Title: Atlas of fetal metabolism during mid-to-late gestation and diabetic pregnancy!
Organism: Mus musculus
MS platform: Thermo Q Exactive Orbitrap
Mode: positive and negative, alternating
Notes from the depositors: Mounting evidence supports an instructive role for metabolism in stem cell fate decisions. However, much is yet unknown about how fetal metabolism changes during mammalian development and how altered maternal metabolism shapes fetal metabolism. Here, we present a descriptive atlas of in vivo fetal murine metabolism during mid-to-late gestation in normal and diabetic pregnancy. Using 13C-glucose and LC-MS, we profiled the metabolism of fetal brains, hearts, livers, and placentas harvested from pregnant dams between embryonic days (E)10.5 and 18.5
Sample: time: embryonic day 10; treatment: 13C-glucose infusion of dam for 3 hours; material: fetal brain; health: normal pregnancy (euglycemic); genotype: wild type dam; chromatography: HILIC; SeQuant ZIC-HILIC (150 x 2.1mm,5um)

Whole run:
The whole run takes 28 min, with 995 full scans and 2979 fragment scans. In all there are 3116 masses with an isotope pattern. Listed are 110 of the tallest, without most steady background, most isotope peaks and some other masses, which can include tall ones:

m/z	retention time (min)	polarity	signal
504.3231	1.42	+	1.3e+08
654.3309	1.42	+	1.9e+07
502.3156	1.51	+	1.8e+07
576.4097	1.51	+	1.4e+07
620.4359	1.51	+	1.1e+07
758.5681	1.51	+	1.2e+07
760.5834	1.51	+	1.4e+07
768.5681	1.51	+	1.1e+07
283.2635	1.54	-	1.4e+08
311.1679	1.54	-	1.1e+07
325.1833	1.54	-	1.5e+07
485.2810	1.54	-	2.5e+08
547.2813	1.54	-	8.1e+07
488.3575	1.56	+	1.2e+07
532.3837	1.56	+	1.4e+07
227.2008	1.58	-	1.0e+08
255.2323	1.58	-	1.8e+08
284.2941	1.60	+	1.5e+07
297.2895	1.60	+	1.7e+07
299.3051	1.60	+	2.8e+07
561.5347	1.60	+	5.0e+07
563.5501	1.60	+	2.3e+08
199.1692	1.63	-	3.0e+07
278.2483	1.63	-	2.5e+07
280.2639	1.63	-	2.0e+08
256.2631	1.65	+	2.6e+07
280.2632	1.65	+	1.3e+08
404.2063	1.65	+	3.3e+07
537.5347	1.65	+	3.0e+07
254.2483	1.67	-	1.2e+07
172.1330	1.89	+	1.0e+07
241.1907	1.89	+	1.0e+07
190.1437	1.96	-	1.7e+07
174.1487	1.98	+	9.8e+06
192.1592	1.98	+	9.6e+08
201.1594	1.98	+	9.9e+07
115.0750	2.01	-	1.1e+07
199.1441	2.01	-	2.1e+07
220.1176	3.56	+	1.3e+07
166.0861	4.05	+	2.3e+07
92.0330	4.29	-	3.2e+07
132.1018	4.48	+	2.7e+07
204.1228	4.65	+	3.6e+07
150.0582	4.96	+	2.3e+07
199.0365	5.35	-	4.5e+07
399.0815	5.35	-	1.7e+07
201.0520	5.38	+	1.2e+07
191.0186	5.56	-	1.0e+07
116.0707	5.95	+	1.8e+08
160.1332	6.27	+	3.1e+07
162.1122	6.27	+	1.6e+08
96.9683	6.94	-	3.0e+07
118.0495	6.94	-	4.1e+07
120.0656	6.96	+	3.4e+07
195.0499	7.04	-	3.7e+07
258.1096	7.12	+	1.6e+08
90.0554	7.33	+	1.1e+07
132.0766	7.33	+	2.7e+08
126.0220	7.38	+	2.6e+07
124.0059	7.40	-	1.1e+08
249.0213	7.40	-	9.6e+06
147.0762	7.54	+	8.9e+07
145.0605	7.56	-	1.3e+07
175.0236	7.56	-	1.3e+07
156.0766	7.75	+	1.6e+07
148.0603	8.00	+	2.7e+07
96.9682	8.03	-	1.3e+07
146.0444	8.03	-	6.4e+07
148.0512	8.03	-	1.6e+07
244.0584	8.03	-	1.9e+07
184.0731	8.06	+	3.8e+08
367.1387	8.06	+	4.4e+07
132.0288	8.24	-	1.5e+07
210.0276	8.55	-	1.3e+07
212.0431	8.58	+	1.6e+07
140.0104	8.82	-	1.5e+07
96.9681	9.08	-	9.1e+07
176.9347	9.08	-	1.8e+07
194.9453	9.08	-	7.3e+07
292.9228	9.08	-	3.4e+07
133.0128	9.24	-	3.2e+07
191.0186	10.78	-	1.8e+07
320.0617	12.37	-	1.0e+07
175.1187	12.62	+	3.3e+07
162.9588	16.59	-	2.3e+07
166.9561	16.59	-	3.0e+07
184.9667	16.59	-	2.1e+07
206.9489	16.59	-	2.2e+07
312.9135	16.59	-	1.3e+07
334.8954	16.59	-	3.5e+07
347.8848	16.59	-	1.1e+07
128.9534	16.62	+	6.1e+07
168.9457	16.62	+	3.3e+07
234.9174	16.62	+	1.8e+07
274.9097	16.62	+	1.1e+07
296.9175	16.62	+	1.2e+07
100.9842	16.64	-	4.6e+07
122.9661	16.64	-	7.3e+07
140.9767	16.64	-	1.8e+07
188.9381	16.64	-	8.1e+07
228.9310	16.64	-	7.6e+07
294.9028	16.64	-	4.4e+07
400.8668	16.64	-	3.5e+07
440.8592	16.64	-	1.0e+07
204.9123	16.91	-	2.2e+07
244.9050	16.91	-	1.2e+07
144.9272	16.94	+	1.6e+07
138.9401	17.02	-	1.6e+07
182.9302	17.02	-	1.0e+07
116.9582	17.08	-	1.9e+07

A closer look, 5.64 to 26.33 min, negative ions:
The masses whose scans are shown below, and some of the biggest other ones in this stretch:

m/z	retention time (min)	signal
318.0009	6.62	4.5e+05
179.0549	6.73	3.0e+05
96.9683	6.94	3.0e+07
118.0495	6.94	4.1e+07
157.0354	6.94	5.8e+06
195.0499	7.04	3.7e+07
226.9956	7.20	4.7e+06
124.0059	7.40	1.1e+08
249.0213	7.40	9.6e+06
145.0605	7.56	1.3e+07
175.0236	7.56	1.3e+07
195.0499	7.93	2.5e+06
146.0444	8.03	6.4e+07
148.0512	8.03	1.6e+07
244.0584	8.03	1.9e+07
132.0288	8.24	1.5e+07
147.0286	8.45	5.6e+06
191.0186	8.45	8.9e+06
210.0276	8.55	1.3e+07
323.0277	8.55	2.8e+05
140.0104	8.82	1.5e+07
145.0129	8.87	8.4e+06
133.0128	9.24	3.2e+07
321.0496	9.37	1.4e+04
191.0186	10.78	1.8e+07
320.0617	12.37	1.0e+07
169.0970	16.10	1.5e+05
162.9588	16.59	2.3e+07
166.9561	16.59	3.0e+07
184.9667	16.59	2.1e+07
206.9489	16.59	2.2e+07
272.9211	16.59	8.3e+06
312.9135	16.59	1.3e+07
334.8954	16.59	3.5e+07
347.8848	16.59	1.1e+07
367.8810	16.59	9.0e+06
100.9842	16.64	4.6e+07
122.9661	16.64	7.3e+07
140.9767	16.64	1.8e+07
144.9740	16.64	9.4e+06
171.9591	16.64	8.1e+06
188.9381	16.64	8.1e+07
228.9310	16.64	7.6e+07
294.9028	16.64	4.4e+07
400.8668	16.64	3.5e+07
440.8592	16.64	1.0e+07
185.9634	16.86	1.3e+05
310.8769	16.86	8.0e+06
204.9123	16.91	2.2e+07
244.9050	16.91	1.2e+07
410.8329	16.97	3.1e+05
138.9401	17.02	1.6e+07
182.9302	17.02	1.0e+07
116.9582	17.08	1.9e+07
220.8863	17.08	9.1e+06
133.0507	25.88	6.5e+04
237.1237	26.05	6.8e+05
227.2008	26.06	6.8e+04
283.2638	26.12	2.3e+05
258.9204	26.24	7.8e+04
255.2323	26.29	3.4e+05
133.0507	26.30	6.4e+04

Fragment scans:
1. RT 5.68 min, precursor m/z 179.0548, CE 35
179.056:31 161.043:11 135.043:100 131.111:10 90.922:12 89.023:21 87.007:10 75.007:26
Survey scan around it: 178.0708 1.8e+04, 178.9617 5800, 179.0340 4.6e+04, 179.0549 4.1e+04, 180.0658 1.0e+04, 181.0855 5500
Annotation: Ion formula C6H11O6-; adduct and structure open. This scan alone may not settle the call. Much of the strong signal is not assigned to this ion. The spectrum may be mixed.

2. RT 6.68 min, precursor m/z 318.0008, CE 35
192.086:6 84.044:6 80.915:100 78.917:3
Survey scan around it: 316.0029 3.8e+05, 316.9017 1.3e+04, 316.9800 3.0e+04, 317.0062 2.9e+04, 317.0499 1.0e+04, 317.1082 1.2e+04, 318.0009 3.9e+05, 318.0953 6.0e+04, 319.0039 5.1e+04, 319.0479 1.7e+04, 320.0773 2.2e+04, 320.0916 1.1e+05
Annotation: Reads as inorganic or metal-containing ion.

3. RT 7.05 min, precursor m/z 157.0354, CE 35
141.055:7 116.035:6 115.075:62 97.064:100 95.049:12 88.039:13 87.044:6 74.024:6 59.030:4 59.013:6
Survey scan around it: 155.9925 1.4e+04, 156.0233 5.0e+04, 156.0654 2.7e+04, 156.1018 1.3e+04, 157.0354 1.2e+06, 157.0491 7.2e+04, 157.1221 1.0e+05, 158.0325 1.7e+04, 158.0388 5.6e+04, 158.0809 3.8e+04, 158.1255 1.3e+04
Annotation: Ion formula C4H5N4O3-; adduct and structure open. This scan alone may not settle the call. Much of the strong signal is not assigned to this ion.

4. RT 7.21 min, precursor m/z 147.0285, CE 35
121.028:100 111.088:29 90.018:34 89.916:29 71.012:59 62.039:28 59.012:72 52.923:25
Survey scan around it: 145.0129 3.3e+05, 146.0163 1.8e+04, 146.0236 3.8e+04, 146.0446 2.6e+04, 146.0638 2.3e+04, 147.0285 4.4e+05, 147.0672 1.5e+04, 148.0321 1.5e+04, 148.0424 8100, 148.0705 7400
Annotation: Ion formula C5H7O5-; adduct and structure open. This scan alone may not settle the call. Much of the strong signal is not assigned to this ion.

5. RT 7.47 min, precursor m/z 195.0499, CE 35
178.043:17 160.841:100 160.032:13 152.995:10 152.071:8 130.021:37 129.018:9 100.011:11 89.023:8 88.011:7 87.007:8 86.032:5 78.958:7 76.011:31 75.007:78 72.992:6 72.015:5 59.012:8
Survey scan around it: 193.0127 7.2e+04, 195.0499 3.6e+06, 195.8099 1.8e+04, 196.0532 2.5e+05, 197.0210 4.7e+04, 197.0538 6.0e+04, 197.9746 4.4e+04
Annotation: Ion formula C6H11O7-; adduct and structure open. Much of the strong signal is not assigned to this ion.

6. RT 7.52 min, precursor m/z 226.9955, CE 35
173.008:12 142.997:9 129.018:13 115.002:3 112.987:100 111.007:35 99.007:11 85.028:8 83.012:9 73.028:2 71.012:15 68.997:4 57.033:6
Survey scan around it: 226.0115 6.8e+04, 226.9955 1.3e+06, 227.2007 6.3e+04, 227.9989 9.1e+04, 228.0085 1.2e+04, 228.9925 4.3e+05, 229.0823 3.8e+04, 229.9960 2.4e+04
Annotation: Ion formula C6H8ClO7-; adduct and structure open. Another ion of the same compound would help confirm this.

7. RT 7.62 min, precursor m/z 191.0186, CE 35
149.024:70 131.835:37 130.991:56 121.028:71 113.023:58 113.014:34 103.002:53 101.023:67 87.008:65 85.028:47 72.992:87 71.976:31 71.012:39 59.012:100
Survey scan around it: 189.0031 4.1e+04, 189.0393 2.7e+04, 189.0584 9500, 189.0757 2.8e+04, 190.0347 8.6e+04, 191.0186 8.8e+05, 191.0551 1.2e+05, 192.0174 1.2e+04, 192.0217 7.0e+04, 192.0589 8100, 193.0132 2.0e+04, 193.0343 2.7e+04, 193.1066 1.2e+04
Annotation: Ion formula C6H7O7-; adduct and structure open. This scan alone may not settle the call.

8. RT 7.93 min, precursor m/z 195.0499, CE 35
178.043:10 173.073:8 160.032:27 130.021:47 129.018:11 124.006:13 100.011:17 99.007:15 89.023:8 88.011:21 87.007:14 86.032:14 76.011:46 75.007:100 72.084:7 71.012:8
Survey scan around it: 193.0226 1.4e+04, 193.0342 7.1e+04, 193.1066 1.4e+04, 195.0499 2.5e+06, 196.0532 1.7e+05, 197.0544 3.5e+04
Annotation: Ion formula C6H11O7-; adduct and structure open. Much of the strong signal is not assigned to this ion.

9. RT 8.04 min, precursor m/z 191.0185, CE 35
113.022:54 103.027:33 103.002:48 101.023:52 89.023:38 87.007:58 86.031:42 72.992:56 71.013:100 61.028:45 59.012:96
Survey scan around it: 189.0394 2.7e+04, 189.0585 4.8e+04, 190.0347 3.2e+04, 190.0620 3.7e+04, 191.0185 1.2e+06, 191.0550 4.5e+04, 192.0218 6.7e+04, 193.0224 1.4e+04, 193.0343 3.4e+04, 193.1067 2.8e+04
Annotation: Ion formula probably C6H7O7-.

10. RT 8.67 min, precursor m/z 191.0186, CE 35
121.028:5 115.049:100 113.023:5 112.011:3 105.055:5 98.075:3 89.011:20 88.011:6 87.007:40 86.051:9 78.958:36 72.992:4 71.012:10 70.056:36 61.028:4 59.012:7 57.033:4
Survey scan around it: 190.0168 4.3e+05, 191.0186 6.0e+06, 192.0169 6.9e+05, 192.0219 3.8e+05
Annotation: Ion formula C6H7O7-; adduct and structure open. This scan alone may not settle the call. Much of the strong signal is not assigned to this ion.

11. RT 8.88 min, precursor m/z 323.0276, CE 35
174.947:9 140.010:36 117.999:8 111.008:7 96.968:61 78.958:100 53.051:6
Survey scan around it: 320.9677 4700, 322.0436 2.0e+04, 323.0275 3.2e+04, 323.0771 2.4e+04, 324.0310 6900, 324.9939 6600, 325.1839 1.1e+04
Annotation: Ion formula probably C9H12N2O9P-.

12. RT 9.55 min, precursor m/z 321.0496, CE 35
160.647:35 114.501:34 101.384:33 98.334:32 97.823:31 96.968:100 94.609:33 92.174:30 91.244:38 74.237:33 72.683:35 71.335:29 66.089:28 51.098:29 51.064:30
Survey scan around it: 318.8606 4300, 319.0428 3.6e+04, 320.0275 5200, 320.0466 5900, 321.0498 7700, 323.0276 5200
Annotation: Ion formula probably C10H14N2O8P-. This scan alone may not settle the call. Much of the strong signal is not assigned to this ion.

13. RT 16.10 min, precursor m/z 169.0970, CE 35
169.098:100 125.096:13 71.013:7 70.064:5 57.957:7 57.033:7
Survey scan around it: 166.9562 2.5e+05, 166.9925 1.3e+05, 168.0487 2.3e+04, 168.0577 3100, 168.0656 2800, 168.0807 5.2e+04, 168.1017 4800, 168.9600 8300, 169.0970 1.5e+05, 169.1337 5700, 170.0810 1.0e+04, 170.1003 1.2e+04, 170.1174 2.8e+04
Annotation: Ion formula probably C8H13N2O2-. The call may need more than this one scan.

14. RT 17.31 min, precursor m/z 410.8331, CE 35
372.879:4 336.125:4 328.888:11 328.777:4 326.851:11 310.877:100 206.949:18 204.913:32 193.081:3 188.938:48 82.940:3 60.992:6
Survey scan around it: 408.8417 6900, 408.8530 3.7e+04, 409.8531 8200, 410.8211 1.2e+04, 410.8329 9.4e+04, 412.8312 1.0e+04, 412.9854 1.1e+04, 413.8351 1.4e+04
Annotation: Reads as inorganic or metal-containing ion.

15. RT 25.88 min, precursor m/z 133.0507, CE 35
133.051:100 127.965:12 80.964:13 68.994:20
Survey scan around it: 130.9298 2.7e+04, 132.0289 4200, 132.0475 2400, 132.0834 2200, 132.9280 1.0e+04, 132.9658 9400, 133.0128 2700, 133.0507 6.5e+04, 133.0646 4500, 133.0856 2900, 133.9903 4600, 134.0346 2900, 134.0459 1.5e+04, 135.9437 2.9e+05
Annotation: Ion formula probably C5H9O4-.

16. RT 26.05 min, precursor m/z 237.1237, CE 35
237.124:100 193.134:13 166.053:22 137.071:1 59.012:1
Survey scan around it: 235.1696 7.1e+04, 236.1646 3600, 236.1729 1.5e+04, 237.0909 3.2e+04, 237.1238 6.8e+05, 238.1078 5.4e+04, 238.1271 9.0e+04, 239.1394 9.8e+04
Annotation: Ion formula probably C12H17N2O3-. This scan alone may not settle the call.

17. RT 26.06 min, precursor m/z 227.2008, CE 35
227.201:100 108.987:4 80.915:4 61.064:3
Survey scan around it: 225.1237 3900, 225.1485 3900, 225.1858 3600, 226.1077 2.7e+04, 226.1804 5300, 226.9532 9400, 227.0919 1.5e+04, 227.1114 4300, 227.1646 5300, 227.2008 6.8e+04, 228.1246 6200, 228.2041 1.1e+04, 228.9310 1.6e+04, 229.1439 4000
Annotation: Ion formula probably C14H27O2-.

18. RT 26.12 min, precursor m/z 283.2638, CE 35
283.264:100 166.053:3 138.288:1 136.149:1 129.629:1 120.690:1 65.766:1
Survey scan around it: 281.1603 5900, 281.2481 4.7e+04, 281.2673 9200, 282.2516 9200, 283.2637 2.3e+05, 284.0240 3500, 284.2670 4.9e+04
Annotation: Ion formula C18H35O2-; adduct and structure open. This scan alone may not settle the call.

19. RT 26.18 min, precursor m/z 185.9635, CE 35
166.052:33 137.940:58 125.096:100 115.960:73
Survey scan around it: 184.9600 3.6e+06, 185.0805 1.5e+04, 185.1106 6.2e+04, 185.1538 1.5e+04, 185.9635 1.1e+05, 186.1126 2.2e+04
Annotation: Reads as inorganic or metal-containing ion. This scan alone may not settle the call.

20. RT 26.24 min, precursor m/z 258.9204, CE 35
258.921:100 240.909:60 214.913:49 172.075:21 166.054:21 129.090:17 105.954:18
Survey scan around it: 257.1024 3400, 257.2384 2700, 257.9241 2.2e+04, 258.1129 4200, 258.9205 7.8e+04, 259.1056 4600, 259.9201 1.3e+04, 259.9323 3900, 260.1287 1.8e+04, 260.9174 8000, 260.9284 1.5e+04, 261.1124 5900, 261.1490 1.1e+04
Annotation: Reads as inorganic or metal-containing ion. This scan alone may not settle the call.

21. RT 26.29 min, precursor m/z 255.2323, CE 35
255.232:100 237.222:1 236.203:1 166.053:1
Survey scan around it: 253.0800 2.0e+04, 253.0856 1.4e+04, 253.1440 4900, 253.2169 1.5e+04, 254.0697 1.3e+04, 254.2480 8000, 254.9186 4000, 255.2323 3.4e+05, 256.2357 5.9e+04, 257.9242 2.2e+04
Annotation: Ion formula probably C16H31O2-.

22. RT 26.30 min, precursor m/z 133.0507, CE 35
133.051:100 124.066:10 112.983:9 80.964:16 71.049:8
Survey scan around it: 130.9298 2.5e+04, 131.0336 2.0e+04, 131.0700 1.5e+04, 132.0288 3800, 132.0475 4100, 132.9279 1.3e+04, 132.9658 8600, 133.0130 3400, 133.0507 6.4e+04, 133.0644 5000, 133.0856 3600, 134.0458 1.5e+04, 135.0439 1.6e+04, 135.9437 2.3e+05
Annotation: Ion formula probably C5H9O4-.

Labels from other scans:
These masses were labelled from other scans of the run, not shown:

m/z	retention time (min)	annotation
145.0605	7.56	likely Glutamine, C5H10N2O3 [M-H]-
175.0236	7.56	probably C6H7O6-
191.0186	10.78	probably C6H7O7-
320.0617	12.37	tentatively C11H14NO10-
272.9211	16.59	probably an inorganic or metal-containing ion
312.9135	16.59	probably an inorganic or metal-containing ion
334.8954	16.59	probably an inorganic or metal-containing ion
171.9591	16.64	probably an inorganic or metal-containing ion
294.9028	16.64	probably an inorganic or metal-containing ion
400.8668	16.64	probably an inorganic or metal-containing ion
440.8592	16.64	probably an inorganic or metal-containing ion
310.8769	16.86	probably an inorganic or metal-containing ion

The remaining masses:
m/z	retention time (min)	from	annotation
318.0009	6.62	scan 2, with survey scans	probably an isotope peak of 316.0029
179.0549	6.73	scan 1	probably C6H11O6- (the spectrum may be mixed)
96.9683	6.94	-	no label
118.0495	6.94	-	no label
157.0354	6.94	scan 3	probably C4H5N4O3- (the spectrum may be mixed)
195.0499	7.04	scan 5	probably C6H11O7- (the spectrum may be mixed)
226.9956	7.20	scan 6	probably C6H8ClO7-
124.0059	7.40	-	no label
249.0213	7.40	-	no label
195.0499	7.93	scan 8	probably C6H11O7- (the spectrum may be mixed)
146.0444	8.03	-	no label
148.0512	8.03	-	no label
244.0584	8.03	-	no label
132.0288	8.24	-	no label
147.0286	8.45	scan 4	probably C5H7O5- (the spectrum may be mixed)
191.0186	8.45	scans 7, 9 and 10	probably C6H7O7-
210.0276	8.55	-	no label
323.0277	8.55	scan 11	tentatively C9H12N2O9P-
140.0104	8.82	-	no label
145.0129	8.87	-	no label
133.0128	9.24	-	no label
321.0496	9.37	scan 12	tentatively C10H14N2O8P- (the spectrum may be mixed)
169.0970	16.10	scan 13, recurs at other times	tentatively C8H13N2O2- (perhaps background, or a peak's tail)
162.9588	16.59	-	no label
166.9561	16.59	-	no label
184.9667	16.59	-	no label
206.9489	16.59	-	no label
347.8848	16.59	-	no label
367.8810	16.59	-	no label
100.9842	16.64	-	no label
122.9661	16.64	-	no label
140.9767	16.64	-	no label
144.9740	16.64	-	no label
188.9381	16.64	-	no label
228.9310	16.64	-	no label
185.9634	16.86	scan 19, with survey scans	probably an isotope peak of 184.9667
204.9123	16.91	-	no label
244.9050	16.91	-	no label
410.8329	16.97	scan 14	probably an inorganic or metal-containing ion
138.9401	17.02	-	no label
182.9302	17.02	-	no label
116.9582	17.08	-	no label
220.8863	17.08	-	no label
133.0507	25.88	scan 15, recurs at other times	tentatively C5H9O4- (perhaps background, or a peak's tail)
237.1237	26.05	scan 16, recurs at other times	tentatively C12H17N2O3- (perhaps background, or a peak's tail)
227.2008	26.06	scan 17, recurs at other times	tentatively C14H27O2- (perhaps background, or a peak's tail)
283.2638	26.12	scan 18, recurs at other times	probably C18H35O2- (perhaps background, or a peak's tail)
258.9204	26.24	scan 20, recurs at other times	probably an inorganic or metal-containing ion (perhaps background, or a peak's tail)
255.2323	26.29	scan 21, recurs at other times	tentatively C16H31O2- (perhaps background, or a peak's tail)
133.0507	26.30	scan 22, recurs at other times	tentatively C5H9O4- (perhaps background, or a peak's tail)